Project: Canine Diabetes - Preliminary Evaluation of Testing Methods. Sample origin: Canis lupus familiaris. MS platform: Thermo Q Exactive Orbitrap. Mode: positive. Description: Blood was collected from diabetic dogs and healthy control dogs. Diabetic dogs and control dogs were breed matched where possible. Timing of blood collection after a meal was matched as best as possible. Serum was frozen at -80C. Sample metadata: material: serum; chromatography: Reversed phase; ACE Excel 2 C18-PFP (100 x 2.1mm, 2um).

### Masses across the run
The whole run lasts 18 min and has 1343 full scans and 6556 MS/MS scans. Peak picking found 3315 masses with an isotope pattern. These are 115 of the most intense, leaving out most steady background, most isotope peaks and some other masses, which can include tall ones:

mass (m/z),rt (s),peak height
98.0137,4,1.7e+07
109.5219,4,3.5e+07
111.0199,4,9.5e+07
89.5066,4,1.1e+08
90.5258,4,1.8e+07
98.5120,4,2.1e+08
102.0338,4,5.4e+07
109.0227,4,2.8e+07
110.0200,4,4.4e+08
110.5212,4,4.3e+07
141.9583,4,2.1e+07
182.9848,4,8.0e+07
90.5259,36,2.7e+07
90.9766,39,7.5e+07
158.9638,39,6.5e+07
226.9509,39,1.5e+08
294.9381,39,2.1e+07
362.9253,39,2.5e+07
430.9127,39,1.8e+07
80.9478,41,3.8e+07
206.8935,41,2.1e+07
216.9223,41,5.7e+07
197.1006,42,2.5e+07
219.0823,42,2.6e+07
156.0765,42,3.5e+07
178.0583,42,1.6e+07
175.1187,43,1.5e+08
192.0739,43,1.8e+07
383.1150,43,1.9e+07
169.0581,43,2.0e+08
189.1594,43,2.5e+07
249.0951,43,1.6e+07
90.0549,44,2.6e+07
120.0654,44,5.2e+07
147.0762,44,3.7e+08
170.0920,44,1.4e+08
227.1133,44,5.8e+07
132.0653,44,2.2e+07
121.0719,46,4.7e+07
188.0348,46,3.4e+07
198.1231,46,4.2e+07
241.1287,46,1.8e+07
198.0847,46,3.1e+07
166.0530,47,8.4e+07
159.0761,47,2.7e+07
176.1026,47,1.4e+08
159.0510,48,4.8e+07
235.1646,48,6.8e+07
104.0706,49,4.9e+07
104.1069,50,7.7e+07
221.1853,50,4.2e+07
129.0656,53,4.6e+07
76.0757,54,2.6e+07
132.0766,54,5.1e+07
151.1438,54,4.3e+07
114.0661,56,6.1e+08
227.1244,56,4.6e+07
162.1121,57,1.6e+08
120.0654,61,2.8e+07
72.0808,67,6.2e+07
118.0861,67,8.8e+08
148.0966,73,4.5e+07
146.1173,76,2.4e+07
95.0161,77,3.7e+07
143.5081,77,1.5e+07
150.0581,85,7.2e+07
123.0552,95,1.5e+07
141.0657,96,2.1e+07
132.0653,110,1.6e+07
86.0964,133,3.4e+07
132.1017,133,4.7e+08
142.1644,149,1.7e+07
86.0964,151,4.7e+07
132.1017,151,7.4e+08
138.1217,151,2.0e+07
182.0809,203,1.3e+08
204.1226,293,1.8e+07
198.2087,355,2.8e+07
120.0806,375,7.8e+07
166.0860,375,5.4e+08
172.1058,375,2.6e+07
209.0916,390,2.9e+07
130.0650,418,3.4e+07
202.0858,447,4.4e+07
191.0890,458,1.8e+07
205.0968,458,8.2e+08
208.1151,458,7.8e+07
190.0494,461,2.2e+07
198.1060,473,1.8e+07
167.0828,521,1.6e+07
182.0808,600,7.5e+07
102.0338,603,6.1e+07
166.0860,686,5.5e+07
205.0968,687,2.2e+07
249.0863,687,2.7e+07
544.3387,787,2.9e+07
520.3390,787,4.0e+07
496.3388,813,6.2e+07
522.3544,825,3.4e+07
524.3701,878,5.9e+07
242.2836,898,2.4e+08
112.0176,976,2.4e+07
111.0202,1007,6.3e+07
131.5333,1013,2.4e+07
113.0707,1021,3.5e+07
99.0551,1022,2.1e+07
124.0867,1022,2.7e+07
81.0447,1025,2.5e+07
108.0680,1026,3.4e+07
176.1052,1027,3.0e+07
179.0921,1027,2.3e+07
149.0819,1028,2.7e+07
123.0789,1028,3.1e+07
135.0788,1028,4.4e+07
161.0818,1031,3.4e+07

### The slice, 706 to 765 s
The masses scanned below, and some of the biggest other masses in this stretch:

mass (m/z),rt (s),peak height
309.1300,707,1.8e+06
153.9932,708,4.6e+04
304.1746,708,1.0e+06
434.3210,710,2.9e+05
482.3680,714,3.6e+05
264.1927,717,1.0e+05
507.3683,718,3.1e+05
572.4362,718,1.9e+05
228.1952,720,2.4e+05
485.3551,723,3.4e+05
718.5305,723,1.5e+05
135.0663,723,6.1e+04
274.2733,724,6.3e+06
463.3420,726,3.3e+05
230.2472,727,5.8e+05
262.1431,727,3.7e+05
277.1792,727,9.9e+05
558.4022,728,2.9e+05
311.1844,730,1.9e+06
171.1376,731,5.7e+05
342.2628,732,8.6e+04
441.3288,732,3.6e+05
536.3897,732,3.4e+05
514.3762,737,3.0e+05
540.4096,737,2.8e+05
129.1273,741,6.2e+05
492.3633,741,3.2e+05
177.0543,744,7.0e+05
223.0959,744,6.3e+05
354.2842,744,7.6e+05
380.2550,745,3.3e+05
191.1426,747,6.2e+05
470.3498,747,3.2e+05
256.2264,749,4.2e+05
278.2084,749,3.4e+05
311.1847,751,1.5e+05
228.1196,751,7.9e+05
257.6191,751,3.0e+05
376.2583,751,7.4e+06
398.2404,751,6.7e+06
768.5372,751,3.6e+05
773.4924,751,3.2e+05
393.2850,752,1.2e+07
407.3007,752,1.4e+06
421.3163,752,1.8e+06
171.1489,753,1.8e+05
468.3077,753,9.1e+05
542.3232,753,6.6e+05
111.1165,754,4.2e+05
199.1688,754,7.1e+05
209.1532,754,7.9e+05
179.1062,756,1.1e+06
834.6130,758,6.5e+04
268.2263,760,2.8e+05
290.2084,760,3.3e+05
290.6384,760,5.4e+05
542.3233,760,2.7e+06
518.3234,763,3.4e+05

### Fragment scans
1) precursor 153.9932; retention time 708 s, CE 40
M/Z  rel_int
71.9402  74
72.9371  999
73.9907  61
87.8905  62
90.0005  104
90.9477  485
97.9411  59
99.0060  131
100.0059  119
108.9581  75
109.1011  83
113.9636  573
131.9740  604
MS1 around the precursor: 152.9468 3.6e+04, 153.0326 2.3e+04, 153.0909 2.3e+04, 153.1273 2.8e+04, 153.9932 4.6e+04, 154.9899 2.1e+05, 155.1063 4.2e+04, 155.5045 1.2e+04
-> Reads as inorganic or metal-containing ion. Confidence 0.80.

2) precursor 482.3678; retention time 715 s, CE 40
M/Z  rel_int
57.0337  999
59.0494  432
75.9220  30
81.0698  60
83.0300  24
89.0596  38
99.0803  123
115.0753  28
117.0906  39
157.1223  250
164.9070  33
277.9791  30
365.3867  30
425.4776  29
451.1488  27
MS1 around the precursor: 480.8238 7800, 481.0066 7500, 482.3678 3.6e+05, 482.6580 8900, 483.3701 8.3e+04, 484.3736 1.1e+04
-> C24H52NO8+; most likely C24H48O8 as [M+NH4]+. No structure assigned. Confidence 0.85. Likely class: Organooxygen compounds.
Candidates for C24H48O8 [M+NH4]+, with the chance of each: C=CCOCC(C)OCC(C)OCC(C)OCC(C)OCC(C)OCC(C)OCC(C)O (in silico), p=0.22 | not listed, p=0.78
Peaks: m/z 57.0337 C3H5O+ | m/z 59.0494 C3H7O+ | m/z 81.0698 C6H9+ | m/z 99.0803 C6H11O+ | m/z 157.1223 C9H17O2+

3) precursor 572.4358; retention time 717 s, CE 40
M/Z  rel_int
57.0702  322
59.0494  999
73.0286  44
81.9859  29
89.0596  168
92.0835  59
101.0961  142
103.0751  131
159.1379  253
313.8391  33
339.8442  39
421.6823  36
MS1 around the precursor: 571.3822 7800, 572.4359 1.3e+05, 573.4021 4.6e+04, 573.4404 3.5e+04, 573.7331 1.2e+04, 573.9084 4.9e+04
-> C28H62NO10+; most likely C28H58O10 as [M+NH4]+. No structure assigned. Confidence 0.91. Likely class: Organooxygen compounds.
Peaks: m/z 57.0702 C4H9+ | m/z 59.0494 C3H7O+ | m/z 73.0286 C3H5O2+ | m/z 89.0596 C4H9O2+ | m/z 101.0961 C6H13O+ | m/z 103.0751 C5H11O2+ | m/z 159.1379 C9H19O2+

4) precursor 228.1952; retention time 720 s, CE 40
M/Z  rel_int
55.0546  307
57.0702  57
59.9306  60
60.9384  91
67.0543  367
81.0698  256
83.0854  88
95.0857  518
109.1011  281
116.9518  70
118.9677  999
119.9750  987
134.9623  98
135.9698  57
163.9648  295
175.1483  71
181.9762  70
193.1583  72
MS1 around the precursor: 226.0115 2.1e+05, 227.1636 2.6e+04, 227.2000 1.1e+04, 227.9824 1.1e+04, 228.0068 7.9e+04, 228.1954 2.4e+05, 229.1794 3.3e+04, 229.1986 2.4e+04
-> Ion formula probably C13H26NO2+. This spectrum alone may not be enough to confirm it. Some main peaks are unassigned, so the spectrum may be mixed.

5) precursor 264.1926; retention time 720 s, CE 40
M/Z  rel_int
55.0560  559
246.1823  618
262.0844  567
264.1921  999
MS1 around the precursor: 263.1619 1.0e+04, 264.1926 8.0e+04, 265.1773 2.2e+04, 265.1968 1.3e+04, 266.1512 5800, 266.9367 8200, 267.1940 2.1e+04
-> Ion formula probably C12H22N7+. This ion alone may not settle the call.

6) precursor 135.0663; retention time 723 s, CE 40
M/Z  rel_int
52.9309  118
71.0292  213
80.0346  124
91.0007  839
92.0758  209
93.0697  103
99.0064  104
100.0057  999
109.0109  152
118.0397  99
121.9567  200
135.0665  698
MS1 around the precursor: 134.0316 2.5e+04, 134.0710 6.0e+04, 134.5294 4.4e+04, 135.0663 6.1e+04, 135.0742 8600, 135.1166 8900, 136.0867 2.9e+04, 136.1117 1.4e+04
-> Ion formula probably C6H7N4+. This spectrum alone may not be enough to confirm it. Some main peaks are unassigned, so the spectrum may be mixed. The spectrum may be mixed.

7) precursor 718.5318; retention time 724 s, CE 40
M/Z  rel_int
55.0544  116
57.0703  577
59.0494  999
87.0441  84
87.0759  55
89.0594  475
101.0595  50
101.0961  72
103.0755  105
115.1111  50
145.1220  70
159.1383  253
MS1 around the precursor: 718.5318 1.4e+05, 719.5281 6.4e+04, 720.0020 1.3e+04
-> C35H76NO13+; most likely C35H72O13 as [M+NH4]+. No structure assigned. Confidence 0.93. Likely class: Organooxygen compounds.
Peaks: m/z 55.0544 C4H7+ | m/z 57.0703 C4H9+ | m/z 59.0494 C3H7O+ | m/z 87.0441 C4H7O2+ | m/z 89.0594 C4H9O2+ | m/z 101.0595 C5H9O2+ | m/z 101.0961 C6H13O+ | m/z 103.0755 C5H11O2+ | m/z 115.1111 C7H15O+ | m/z 145.1220 C8H17O2+ | m/z 159.1383 C9H19O2+

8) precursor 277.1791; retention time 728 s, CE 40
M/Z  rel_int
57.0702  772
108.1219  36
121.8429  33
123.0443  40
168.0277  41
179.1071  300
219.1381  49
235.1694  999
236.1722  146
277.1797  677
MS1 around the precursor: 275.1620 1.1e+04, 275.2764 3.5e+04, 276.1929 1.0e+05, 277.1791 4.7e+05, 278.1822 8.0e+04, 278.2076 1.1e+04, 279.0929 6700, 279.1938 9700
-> Composition C17H25O3+; not identified further. Confidence 0.99.
Peaks: m/z 57.0702 C4H9+ | m/z 123.0443 C7H7O2+ (loss of C10H18O) | m/z 179.1071 C11H15O2+ (loss of C6H10O) | m/z 219.1381 C14H19O2+ (loss of C3H6O) | m/z 235.1694 C15H23O2+ (loss of C2H2O) | m/z 277.1797 precursor

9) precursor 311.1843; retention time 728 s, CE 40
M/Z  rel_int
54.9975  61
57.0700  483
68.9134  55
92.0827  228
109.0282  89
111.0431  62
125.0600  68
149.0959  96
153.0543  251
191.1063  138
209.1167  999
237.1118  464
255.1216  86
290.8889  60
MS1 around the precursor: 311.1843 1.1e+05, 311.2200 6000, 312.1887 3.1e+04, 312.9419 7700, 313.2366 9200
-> C17H27O5+; most likely C17H26O5 as [M+H]+. No structure assigned. Confidence 0.86.
Peaks: m/z 57.0700 C4H9+ | m/z 109.0282 C6H5O2+ | m/z 111.0431 C6H7O2+ | m/z 125.0600 C7H9O2+ (loss of C10H18O3) | m/z 149.0959 C10H13O+ (loss of C7H14O4) | m/z 153.0543 C8H9O3+ (loss of C9H18O2) | m/z 191.1063 C12H15O2+ (loss of C5H12O3) | m/z 209.1167 C12H17O3+ (loss of C5H10O2) | m/z 237.1118 C13H17O4+ (loss of C4H10O) | m/z 255.1216 C13H19O5+ (loss of C4H8)

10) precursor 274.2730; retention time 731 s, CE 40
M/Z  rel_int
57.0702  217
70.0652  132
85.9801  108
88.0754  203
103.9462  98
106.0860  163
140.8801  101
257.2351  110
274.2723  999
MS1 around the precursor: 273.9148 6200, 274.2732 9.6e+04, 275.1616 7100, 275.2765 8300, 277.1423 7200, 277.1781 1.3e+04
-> Composition C16H36NO2+; not identified further. Confidence 0.99.
Peaks: m/z 57.0702 C4H9+ | m/z 70.0652 C4H8N+ | m/z 88.0754 C4H10NO+ (loss of C12H26O) | m/z 106.0860 C4H12NO2+ (loss of C12H24) | m/z 274.2723 precursor

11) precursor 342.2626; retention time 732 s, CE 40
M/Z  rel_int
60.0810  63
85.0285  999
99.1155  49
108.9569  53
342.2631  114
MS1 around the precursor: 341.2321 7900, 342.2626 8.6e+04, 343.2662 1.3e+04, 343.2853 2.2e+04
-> Ion formula probably C19H36NO4+. Confidence 0.81. Likely class: Fatty Acyls.
Peaks: m/z 60.0810 C3H10N+ | m/z 85.0285 C4H5O2+ | m/z 342.2631 precursor

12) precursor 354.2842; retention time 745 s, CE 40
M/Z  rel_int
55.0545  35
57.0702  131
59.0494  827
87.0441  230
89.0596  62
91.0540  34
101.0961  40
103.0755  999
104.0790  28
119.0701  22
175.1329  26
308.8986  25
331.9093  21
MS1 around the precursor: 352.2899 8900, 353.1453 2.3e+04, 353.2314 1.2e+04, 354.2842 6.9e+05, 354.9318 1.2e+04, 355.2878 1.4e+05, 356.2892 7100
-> C17H40NO6+; most likely C17H36O6 as [M+NH4]+. No structure assigned. Confidence 0.94.
Candidates for C17H36O6 [M+NH4]+, with the chance of each: CCCCOCCOCCOCOCCOCCOCCCC, p=0.42 | not listed, p=0.58
Peaks: m/z 57.0702 C4H9+ | m/z 59.0494 C3H7O+ | m/z 87.0441 C4H7O2+ | m/z 89.0596 C4H9O2+ | m/z 101.0961 C6H13O+ | m/z 103.0755 C5H11O2+

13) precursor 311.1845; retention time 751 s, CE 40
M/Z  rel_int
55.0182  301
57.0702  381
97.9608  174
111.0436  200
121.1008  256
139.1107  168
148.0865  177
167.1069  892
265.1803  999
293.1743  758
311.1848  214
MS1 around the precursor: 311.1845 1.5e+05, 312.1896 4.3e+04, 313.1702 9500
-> Ion formula probably C17H27O5+. Confidence 0.73.
Peaks: m/z 55.0182 C3H3O+ | m/z 57.0702 C4H9+ | m/z 111.0436 C6H7O2+ | m/z 121.1008 C9H13+ (loss of C8H14O5) | m/z 139.1107 C9H15O+ (loss of C8H12O4) | m/z 167.1069 C10H15O2+ (loss of C7H12O3) | m/z 265.1803 C16H25O3+ (loss of CH2O2) | m/z 293.1743 C17H25O4+ (loss of H2O) | m/z 311.1848 precursor

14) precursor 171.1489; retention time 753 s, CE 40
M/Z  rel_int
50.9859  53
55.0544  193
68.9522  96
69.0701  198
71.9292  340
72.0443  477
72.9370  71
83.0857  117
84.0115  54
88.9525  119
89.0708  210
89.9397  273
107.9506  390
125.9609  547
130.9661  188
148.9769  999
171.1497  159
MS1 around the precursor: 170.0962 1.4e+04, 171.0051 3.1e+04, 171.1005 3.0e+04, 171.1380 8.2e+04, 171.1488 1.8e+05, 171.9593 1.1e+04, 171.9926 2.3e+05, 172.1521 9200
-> Ion formula probably C9H19N2O+. Some main peaks are unassigned, so the spectrum may be mixed.

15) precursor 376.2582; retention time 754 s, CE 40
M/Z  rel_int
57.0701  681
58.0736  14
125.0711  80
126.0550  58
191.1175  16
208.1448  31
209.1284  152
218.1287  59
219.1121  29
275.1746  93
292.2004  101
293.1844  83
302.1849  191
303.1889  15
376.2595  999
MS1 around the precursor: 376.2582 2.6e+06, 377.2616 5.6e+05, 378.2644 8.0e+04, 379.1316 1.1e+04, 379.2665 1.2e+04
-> [M+H]+ of C21H33N3O3, probably CC(C)(C)C(=O)Nc1cc(NC(=O)C(C)(C)C)cc(NC(=O)C(C)(C)C)c1. Confidence 0.75. Likely class: Benzene and substituted derivatives.
Candidates for C21H33N3O3 [M+H]+, with the chance of each: CC(C)(C)C(=O)Nc1cc(NC(=O)C(C)(C)C)cc(NC(=O)C(C)(C)C)c1, p=0.75 | not listed, p=0.25
Peaks: m/z 57.0701 C4H9+ (*C(C)(C)C) | m/z 125.0711 C6H9N2O+ | m/z 126.0550 C6H8NO2+ | m/z 208.1448 C11H18N3O+ (loss of C10H16O2) | m/z 209.1284 C11H17N2O2+ (loss of C10H17NO) | m/z 218.1287 C12H16N3O+ (loss of C9H18O2) | m/z 219.1121 C12H15N2O2+ (loss of C9H19NO) | m/z 275.1746 C16H23N2O2+ (*c1cc(NC(=O)C(C)(C)C)cc(NC(=O)C(C)(C)C)c1) | m/z 376.2595 precursor

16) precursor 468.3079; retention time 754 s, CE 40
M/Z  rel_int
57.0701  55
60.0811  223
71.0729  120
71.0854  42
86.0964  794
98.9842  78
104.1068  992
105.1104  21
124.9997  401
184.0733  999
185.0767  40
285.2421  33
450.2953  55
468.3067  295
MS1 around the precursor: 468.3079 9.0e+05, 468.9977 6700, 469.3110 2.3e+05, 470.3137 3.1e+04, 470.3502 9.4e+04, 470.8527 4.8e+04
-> LPC 14:0, C22H46NO7P, [M+H]+; lysophosphatidylcholine by its class-specific fragments. The spectrum gives chain length, not branching or attachment site.
Peaks: m/z 57.0701 C4H9+ | m/z 60.0811 C3H10N+ | m/z 71.0854 C5H11+ | m/z 86.0964 C5H12N+ | m/z 98.9842 H4O4P+ | m/z 104.1068 C5H14NO+ | m/z 124.9997 C2H6O4P+ | m/z 184.0733 C5H15NO4P+ | m/z 468.3067 precursor

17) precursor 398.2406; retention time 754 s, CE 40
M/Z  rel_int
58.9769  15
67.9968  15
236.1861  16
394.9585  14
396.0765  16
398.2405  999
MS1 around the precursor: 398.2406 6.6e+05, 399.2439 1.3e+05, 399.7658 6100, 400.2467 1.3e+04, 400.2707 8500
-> Appears at about the same time as scan 15, and the two masses fit one molecule, C21H33N3O3, as [M+H]+ there and [M+Na]+ here. So this ion is probably C21H33N3NaO3+.

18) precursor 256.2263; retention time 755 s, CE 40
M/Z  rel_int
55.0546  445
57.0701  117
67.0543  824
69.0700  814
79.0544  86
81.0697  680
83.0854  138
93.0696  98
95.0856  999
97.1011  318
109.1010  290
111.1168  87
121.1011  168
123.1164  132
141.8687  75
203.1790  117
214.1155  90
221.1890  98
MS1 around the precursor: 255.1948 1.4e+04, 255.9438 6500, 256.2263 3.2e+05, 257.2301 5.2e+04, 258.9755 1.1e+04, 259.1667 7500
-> C15H30NO2+; most likely C15H26O2 as [M+NH4]+. No structure assigned. Confidence 0.85.
Peaks: m/z 55.0546 C4H7+ | m/z 57.0701 C4H9+ (loss of C11H21NO2) | m/z 67.0543 C5H7+ (loss of C10H23NO2) | m/z 69.0700 C5H9+ (loss of C10H21NO2) | m/z 79.0544 C6H7+ | m/z 81.0697 C6H9+ (loss of C9H21NO2) | m/z 83.0854 C6H11+ (loss of C9H19NO2) | m/z 93.0696 C7H9+ | m/z 95.0856 C7H11+ (loss of C8H19NO2) | m/z 97.1011 C7H13+ (loss of C8H17NO2) | m/z 109.1010 C8H13+ (loss of C7H17NO2) | m/z 111.1168 C8H15+ (loss of C7H15NO2) | m/z 121.1011 C9H13+ | m/z 123.1164 C9H15+ (loss of C6H15NO2) | m/z 203.1790 C15H23+ (loss of 2 H2O + NH3) | m/z 221.1890 C15H25O+ (loss of H2O + NH3)

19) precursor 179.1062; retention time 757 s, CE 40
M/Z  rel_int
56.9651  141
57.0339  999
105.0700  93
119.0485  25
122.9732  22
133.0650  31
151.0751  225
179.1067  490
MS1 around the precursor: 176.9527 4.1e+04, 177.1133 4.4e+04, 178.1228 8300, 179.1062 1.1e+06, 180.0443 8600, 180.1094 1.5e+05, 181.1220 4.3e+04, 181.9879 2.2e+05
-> C11H15O2+; most likely C11H14O2 as [M+H]+. No structure assigned. Confidence 0.95.
Candidates for C11H14O2 [M+H]+, with the chance of each: 1-(4-ethoxyphenyl)propan-1-one, CCOc1ccc(C(=O)CC)cc1, p=0.19 | 5-phenylvaleric acid, O=C(O)CCCCc1ccccc1, p=0.05 | not listed, p=0.76
Peaks: m/z 57.0339 C3H5O+ (loss of C8H10O) | m/z 105.0700 C8H9+ (loss of C3H6O2) | m/z 151.0751 C9H11O2+ (loss of C2H4) | m/z 179.1067 precursor

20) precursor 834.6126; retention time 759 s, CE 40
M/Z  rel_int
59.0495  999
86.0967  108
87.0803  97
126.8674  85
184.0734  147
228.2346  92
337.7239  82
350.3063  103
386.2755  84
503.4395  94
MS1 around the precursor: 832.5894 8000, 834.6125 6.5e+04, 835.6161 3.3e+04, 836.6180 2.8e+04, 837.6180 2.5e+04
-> No annotation.

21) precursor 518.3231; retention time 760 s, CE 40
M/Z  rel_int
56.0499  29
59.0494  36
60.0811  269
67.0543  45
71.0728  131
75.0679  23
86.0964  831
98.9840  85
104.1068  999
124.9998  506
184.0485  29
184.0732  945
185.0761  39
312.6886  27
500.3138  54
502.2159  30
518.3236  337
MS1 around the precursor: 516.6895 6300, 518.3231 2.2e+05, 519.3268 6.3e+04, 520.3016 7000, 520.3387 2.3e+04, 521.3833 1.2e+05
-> Fragments are those of a lysophosphatidylcholine. Mass fits LPC 18:3, C26H48NO7P, as [M+H]+.
Peaks: m/z 60.0811 C3H10N+ | m/z 67.0543 C5H7+ | m/z 86.0964 C5H12N+ | m/z 98.9840 H4O4P+ | m/z 104.1068 C5H14NO+ | m/z 124.9998 C2H6O4P+ | m/z 184.0732 C5H15NO4P+ | m/z 500.3138 C26H47NO6P+ (loss of H2O) | m/z 518.3236 precursor

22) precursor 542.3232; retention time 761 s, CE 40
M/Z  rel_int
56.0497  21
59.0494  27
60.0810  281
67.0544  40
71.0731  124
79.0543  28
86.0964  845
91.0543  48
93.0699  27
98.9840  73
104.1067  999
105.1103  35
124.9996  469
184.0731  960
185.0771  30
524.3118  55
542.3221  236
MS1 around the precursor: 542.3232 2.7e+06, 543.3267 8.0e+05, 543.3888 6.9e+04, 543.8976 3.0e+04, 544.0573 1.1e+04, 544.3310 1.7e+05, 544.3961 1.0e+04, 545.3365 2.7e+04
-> lysophosphatidylcholine; LPC 20:5; C28H48NO7P; [M+H]+.
Peaks: m/z 60.0810 C3H10N+ | m/z 86.0964 C5H12N+ | m/z 91.0543 C7H7+ | m/z 98.9840 H4O4P+ | m/z 104.1067 C5H14NO+ | m/z 124.9996 C2H6O4P+ | m/z 184.0731 C5H15NO4P+ | m/z 524.3118 C28H47NO6P+ (loss of H2O) | m/z 542.3221 precursor

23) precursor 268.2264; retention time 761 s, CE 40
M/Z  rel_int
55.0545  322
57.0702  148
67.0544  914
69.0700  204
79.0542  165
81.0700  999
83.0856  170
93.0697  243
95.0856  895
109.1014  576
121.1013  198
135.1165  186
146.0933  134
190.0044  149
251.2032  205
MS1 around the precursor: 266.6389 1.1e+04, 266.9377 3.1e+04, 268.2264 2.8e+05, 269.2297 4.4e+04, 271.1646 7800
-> Composition C16H30NO2+; not identified further. Confidence 0.98.
Peaks: m/z 55.0545 C4H7+ | m/z 57.0702 C4H9+ | m/z 67.0544 C5H7+ | m/z 69.0700 C5H9+ (loss of C11H21NO2) | m/z 79.0542 C6H7+ (loss of C10H23NO2) | m/z 81.0700 C6H9+ (loss of C10H21NO2) | m/z 83.0856 C6H11+ (loss of C10H19NO2) | m/z 93.0697 C7H9+ (loss of C9H21NO2) | m/z 95.0856 C7H11+ (loss of C9H19NO2) | m/z 109.1014 C8H13+ (loss of C8H17NO2) | m/z 121.1013 C9H13+ (loss of C7H17NO2) | m/z 135.1165 C10H15+ (loss of C6H15NO2)

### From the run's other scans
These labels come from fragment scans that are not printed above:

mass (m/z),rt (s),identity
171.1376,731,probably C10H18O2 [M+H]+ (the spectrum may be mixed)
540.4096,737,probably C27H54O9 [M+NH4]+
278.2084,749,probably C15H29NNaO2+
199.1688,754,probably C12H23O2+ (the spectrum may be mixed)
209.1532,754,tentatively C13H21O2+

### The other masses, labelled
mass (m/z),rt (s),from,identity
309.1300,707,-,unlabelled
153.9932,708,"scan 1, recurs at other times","probably an inorganic or metal-containing ion (perhaps background, or a peak's tail)"
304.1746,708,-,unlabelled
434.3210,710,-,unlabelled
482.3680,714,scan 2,probably C24H48O8 [M+NH4]+
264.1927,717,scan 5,tentatively C12H22N7+
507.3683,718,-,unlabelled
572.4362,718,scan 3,probably C28H58O10 [M+NH4]+
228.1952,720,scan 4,tentatively C13H26NO2+ (the spectrum may be mixed)
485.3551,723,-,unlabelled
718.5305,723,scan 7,probably C35H72O13 [M+NH4]+
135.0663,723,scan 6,tentatively C6H7N4+ (the spectrum may be mixed)
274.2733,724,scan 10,C16H36NO2+
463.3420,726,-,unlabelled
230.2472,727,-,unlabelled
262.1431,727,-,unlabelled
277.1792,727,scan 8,C17H25O3+
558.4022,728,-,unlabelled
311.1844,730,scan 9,probably C17H26O5 [M+H]+
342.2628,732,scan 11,tentatively C19H36NO4+
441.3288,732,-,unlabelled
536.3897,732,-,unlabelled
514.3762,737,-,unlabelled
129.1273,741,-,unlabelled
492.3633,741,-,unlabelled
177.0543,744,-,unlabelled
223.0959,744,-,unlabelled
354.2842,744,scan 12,probably C17H36O6 [M+NH4]+
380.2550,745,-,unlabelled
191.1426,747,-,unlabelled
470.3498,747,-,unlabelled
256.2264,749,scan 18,probably C15H26O2 [M+NH4]+
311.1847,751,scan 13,tentatively C17H27O5+
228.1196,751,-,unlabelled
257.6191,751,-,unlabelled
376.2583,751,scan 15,"likely CC(C)(C)C(=O)Nc1cc(NC(=O)C(C)(C)C)cc(NC(=O)C(C)(C)C)c1, C21H33N3O3 [M+H]+, usually a lab contaminant"
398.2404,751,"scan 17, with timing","probably [M+Na]+ of the molecule that gives 376.2583 (C21H33N3O3), usually a lab contaminant"
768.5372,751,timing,"probably [2M+NH4]+ of the molecule that gives 376.2583 (C21H33N3O3), usually a lab contaminant"
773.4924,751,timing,"probably [2M+Na]+ of the molecule that gives 376.2583 (C21H33N3O3), usually a lab contaminant"
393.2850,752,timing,"probably [M+NH4]+ of the molecule that gives 376.2583 (C21H33N3O3), usually a lab contaminant"
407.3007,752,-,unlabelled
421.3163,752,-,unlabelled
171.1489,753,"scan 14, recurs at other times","tentatively C9H19N2O+ (the spectrum may be mixed) (perhaps background, or a peak's tail)"
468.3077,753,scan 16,"LPC 14:0, C22H46NO7P [M+H]+"
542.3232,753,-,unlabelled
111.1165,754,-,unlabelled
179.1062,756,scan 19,probably C11H14O2 [M+H]+
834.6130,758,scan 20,unlabelled
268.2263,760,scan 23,C16H30NO2+
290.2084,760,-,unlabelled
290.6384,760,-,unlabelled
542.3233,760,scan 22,"LPC 20:5, C28H48NO7P [M+H]+"
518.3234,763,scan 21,"LPC 18:3, C26H48NO7P [M+H]+"

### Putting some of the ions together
- At 751 s, 5 masses probably come from one molecule, likely CC(C)(C)C(=O)Nc1cc(NC(=O)C(C)(C)C)cc(NC(=O)C(C)(C)C)c1 (C21H33N3O3), usually a lab contaminant: 376.2583 [M+H]+, 398.2404 [M+Na]+, 393.2850 [M+NH4]+, 773.4924 [2M+Na]+ and 768.5372 [2M+NH4]+.